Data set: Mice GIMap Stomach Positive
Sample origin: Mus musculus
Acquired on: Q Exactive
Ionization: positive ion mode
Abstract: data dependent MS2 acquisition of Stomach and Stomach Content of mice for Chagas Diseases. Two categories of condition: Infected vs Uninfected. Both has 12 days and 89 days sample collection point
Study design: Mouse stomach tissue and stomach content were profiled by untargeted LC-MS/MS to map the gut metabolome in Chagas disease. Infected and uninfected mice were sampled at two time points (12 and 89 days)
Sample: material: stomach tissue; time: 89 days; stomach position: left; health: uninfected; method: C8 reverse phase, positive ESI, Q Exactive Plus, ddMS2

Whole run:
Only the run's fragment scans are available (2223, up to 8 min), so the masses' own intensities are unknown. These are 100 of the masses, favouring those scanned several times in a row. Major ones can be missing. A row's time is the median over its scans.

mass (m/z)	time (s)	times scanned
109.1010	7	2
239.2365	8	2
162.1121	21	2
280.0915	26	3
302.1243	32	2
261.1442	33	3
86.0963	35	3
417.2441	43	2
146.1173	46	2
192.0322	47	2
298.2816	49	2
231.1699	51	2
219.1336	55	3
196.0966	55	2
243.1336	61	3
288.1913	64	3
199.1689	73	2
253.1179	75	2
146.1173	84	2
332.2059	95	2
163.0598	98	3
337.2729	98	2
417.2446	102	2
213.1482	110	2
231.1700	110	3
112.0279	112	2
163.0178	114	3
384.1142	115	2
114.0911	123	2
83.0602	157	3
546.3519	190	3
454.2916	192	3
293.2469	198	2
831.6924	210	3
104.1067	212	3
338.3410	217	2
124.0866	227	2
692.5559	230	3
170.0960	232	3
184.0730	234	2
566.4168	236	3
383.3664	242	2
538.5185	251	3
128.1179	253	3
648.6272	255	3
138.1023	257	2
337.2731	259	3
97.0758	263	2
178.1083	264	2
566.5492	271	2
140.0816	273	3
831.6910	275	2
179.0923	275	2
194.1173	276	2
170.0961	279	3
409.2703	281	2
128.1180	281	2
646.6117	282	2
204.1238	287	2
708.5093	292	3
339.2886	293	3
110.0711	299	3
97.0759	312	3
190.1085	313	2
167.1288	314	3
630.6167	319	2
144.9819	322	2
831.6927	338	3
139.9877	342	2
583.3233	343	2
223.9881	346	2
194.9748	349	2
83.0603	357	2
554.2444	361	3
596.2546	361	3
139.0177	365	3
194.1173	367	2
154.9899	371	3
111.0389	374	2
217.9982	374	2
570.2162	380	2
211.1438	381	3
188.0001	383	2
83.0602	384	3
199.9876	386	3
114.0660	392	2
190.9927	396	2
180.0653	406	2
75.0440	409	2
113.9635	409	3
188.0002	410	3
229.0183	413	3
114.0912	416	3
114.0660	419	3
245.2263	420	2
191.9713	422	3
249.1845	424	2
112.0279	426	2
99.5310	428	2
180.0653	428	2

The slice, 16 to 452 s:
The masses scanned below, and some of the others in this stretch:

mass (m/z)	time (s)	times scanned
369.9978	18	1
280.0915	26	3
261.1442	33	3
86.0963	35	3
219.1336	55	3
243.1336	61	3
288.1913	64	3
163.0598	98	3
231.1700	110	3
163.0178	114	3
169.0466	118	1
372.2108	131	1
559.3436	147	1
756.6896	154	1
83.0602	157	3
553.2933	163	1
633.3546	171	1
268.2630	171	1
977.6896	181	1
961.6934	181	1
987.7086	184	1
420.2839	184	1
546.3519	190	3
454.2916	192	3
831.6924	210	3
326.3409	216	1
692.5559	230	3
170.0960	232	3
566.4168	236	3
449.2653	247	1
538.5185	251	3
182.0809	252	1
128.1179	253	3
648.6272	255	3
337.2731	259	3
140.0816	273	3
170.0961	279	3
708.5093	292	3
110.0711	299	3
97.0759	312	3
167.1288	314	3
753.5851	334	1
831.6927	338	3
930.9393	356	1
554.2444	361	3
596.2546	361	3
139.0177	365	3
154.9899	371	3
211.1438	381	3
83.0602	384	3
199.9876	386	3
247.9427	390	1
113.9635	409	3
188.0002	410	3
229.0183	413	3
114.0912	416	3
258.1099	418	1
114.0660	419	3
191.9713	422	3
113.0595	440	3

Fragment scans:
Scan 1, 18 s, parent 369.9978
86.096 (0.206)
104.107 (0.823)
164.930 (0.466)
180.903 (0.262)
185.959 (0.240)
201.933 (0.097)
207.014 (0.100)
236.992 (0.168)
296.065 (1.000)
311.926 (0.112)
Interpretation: By mass alone: 104.107 C5H14NO+, 86.096 C5H12N+. Possible markers: 104.107 (choline), 86.096 (leucine or isoleucine immonium).

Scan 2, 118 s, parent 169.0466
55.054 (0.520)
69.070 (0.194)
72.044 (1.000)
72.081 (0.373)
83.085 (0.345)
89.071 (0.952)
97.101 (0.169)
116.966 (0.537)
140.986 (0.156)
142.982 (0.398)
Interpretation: By mass alone: 69.070 C5H9+, 55.054 C4H7+.

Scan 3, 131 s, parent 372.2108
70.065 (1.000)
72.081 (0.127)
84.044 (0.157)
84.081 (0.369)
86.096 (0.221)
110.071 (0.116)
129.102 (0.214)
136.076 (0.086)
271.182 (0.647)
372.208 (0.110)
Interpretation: By mass alone: 136.076 C8H10NO+, 129.102 C6H13N2O+, 110.071 C5H8N3+, 86.096 C5H12N+, 84.081 C5H10N+, 84.044 C4H6NO+, 72.081 C4H10N+, 70.065 C4H8N+. Possible markers: 86.096 (leucine or isoleucine immonium), 84.081 (lysine or pipecolate immonium), 84.044 (glutamate or glutamine fragment).

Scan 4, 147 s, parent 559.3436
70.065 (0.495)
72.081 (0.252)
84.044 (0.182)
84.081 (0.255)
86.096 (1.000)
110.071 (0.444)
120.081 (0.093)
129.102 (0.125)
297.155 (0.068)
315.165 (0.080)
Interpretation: Likely formula C25H46N6O8 ([M+H]+, ion C25H47N6O8+). A better scan would help confirm this. Confidence 0.85.
Assigned peaks:
- 315.165 C13H23N4O5+
- 297.155 C13H21N4O4+
- 129.102 C6H13N2O+
- 120.081 C8H10N+
- 110.071 C5H8N3+
- 86.096 C5H12N+
- 84.081 C5H10N+
- 84.044 C4H6NO+
- 72.081 C4H10N+
- 70.065 C4H8N+

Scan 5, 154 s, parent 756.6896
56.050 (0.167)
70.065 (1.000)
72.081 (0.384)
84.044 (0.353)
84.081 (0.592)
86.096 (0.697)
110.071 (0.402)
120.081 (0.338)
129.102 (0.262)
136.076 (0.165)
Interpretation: By mass alone: 136.076 C8H10NO+, 129.102 C6H13N2O+, 120.081 C8H10N+, 110.071 C5H8N3+, 86.096 C5H12N+, 84.081 C5H10N+, 84.044 C4H6NO+, 72.081 C4H10N+, 70.065 C4H8N+, 56.050 C3H6N+. Possible markers: 136.076 (tyrosine immonium), 120.081 (phenylalanine immonium), 110.071 (histidine immonium).

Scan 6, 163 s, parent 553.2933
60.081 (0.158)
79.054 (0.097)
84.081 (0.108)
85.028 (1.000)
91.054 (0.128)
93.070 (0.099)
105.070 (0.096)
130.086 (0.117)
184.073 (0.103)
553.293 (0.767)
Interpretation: Ranked ion formulas (unconfirmed): C28H45N2O7S+ 0.62. Under C28H45N2O7S+: peaks explained: 130.086 C6H12NO2+, 105.070 C8H9+, 93.070 C7H9+, 91.054 C7H7+, 85.028 C4H5O2+, 84.081 C5H10N+, 79.054 C6H7+, 60.081 C3H10N+.

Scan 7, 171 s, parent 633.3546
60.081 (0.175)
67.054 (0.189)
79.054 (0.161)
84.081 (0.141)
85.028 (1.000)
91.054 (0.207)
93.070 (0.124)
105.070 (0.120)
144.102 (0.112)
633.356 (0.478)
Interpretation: By mass alone: 144.102 C7H14NO2+, 105.070 C8H9+, 93.070 C7H9+, 91.054 C7H7+, 85.028 C4H5O2+, 84.081 C5H10N+, 79.054 C6H7+, 67.054 C5H7+, 60.081 C3H10N+. Possible markers: 91.054 (benzyl or tropylium), 85.028 (the acylcarnitine marker). Ranked ion formulas (unconfirmed): C34H53N2O7S+ 0.09.

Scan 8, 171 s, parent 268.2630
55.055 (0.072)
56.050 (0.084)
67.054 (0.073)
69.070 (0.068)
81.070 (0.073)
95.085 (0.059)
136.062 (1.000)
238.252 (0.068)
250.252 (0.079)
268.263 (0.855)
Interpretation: Tentative composition C17H34NO+. Much of the strong signal is not assigned to this ion.

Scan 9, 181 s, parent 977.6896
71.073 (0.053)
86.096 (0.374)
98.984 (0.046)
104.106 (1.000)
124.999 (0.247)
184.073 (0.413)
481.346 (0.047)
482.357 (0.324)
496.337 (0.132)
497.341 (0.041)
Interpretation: By mass alone: 104.106 C5H14NO+, 86.096 C5H12N+. Possible markers: 104.106 (choline).

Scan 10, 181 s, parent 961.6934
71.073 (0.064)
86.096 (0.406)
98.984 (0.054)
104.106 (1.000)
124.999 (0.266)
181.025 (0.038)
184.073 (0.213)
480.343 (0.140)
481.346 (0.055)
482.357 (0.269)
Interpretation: By mass alone: 104.106 C5H14NO+, 86.096 C5H12N+. Possible markers: 104.106 (choline).

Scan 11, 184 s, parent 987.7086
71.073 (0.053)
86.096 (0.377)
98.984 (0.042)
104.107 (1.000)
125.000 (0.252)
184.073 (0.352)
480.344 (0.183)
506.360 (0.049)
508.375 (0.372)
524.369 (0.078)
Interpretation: Tentative composition C50H105N2O12P2+. Confidence 0.54.
Assigned peaks:
- 508.375 C26H55NO6P+
- 480.344 C24H51NO6P+
- 184.073 C5H15NO4P+
- 125.000 C2H6O4P+
- 104.107 C5H14NO+
- 98.984 H4O4P+
- 86.096 C5H12N+

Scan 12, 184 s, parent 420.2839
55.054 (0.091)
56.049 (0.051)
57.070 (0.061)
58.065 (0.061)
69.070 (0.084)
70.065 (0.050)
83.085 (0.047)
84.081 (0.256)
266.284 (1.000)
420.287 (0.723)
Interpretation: By mass alone: 84.081 C5H10N+, 69.070 C5H9+, 58.065 C3H8N+, 57.070 C4H9+, 56.049 C3H6N+, 55.054 C4H7+. Possible markers: 84.081 (lysine or pipecolate immonium). Ranked ion formulas (unconfirmed): C23H38N3O4+ 0.10.

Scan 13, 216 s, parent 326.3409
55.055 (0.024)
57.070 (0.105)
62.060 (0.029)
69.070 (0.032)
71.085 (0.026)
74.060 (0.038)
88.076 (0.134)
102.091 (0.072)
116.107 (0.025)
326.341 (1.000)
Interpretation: [M+H]+ of C21H43NO; a weak lead is henicosanamide, CCCCCCCCCCCCCCCCCCCCC(N)=O or something close to it. Confidence 0.54. Class: Fatty Acyls.
Assigned peaks:
- 326.341 precursor
- 116.107 C6H14NO+
- 102.091 C5H12NO+
- 88.076 C4H10NO+
- 74.060 C3H8NO+
- 71.085 C5H11+
- 69.070 C5H9+
- 62.060 C2H8NO+
- 57.070 C4H9+
- 55.055 C4H7+

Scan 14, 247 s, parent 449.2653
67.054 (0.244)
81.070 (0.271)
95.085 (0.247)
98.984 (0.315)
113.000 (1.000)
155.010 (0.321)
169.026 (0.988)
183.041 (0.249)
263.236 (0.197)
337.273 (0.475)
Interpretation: [M+H]+ of C22H41O7P; a weak lead is CCCCCC=CCC=CCCCCCCCC(=O)OCC(O)COP(=O)(O)OC or something close to it. Confidence 0.51.
Ranked candidates for C22H41O7P [M+H]+:
- CCCCCC=CCC=CCCCCCCCC(=O)OCC(O)COP(=O)(O)OC (0.26)
- CCCCCC=CCC=CCCCCCCCC(=O)OC(CO)COP(=O)(O)OC (in silico) (0.05)
- something else (0.69)
Assigned peaks:
- 337.273 C21H37O3+
- 263.236 C18H31O+
- 183.041 C5H12O5P+
- 169.026 C4H10O5P+
- 155.010 C3H8O5P+
- 113.000 CH6O4P+
- 98.984 H4O4P+
- 95.085 C7H11+
- 81.070 C6H9+
- 67.054 C5H7+

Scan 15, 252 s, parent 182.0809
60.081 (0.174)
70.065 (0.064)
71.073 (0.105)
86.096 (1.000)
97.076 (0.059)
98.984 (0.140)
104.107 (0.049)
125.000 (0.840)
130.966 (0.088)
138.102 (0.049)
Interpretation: Ion formula C9H12NO3+; adduct and structure open. A better scan would help confirm this.

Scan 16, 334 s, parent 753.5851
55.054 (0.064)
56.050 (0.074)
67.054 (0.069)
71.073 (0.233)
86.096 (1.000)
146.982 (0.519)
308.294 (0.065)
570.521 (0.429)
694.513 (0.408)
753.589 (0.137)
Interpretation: A weak lead: SM 36:1;O2, C41H83N2O6P, [M+Na]+. Confidence 0.53.
Assigned peaks:
- 753.589 precursor
- 694.513 C38H74NNaO6P+
- 570.521 C36H69NNaO2+
- 308.294 C20H38NO+
- 146.982 C2H5NaO4P+
- 86.096 C5H12N+
- 67.054 C5H7+
- 56.050 C3H6N+
- 55.054 C4H7+

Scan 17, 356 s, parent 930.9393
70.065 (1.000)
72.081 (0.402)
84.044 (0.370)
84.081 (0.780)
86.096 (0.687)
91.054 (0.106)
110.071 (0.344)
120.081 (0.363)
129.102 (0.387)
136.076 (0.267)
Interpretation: By mass alone: 136.076 C8H10NO+, 129.102 C6H13N2O+, 120.081 C8H10N+, 110.071 C5H8N3+, 91.054 C7H7+, 86.096 C5H12N+, 84.081 C5H10N+, 84.044 C4H6NO+, 72.081 C4H10N+, 70.065 C4H8N+. Possible markers: 136.076 (tyrosine immonium), 120.081 (phenylalanine immonium), 110.071 (histidine immonium).

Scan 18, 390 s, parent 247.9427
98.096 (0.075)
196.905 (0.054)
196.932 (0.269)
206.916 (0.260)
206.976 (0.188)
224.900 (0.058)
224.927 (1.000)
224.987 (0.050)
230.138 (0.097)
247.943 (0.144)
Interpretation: Reads as inorganic or metal-containing ion. Confidence 0.80.

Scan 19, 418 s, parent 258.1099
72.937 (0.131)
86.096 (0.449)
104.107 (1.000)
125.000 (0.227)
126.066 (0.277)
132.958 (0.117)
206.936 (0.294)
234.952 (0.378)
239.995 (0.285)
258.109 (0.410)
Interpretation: Tentative composition C8H21NO6P+. Confidence 0.89. Class: Glycerophospholipids.
Assigned peaks:
- 258.109 precursor
- 125.000 C2H6O4P+
- 104.107 C5H14NO+
- 86.096 C5H12N+

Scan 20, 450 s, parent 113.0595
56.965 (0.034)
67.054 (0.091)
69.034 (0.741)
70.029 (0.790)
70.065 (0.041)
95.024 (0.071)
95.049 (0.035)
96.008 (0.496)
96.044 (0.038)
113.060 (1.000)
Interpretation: Likely formula C6H8O2 ([M+H]+, ion C6H9O2+).

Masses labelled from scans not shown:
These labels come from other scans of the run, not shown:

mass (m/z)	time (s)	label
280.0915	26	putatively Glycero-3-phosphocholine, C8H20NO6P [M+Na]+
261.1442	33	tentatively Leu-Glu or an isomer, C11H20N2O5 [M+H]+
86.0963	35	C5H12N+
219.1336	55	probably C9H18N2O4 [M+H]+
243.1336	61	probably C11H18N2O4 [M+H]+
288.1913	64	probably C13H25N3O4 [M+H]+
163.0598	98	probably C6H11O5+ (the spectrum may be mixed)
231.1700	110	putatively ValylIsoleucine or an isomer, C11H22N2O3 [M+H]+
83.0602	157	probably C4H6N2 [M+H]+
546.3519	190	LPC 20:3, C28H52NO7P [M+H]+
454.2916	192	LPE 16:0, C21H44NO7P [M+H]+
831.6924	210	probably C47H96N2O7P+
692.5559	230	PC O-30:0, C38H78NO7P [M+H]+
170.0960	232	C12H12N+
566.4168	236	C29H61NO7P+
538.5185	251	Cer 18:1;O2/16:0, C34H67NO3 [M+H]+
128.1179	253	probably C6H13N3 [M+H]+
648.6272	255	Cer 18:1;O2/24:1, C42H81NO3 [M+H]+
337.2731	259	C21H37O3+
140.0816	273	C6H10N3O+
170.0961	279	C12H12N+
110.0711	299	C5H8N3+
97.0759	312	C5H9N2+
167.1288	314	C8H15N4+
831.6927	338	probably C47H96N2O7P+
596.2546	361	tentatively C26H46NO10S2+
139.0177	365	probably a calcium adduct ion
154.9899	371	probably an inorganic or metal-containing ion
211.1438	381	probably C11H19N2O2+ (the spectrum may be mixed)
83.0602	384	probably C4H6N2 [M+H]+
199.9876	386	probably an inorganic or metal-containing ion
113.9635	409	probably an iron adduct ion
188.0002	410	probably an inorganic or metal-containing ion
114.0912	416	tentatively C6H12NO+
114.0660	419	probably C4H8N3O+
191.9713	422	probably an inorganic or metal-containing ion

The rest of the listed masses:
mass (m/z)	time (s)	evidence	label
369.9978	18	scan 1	not assigned
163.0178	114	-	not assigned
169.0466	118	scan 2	not assigned
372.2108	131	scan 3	not assigned
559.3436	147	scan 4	probably C25H46N6O8 [M+H]+
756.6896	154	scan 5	not assigned
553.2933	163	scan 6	not assigned
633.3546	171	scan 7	not assigned
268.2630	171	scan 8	tentatively C17H34NO+ (the spectrum may be mixed)
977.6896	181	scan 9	not assigned
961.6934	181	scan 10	not assigned
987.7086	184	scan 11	tentatively C50H105N2O12P2+
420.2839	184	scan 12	not assigned
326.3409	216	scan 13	tentatively henicosanamide or an isomer, C21H43NO [M+H]+, usually a lab contaminant
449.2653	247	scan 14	tentatively CCCCCC=CCC=CCCCCCCCC(=O)OCC(O)COP(=O)(O)OC or an isomer, C22H41O7P [M+H]+
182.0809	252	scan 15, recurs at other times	probably C9H12NO3+ (perhaps background, or a peak's tail)
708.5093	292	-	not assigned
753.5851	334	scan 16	tentatively SM 36:1;O2, C41H83N2O6P [M+Na]+
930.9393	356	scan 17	not assigned
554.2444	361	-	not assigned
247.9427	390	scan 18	probably an inorganic or metal-containing ion
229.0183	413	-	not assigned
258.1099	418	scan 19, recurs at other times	tentatively C8H21NO6P+ (perhaps background, or a peak's tail)
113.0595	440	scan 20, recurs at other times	probably C6H8O2 [M+H]+ (perhaps background, or a peak's tail)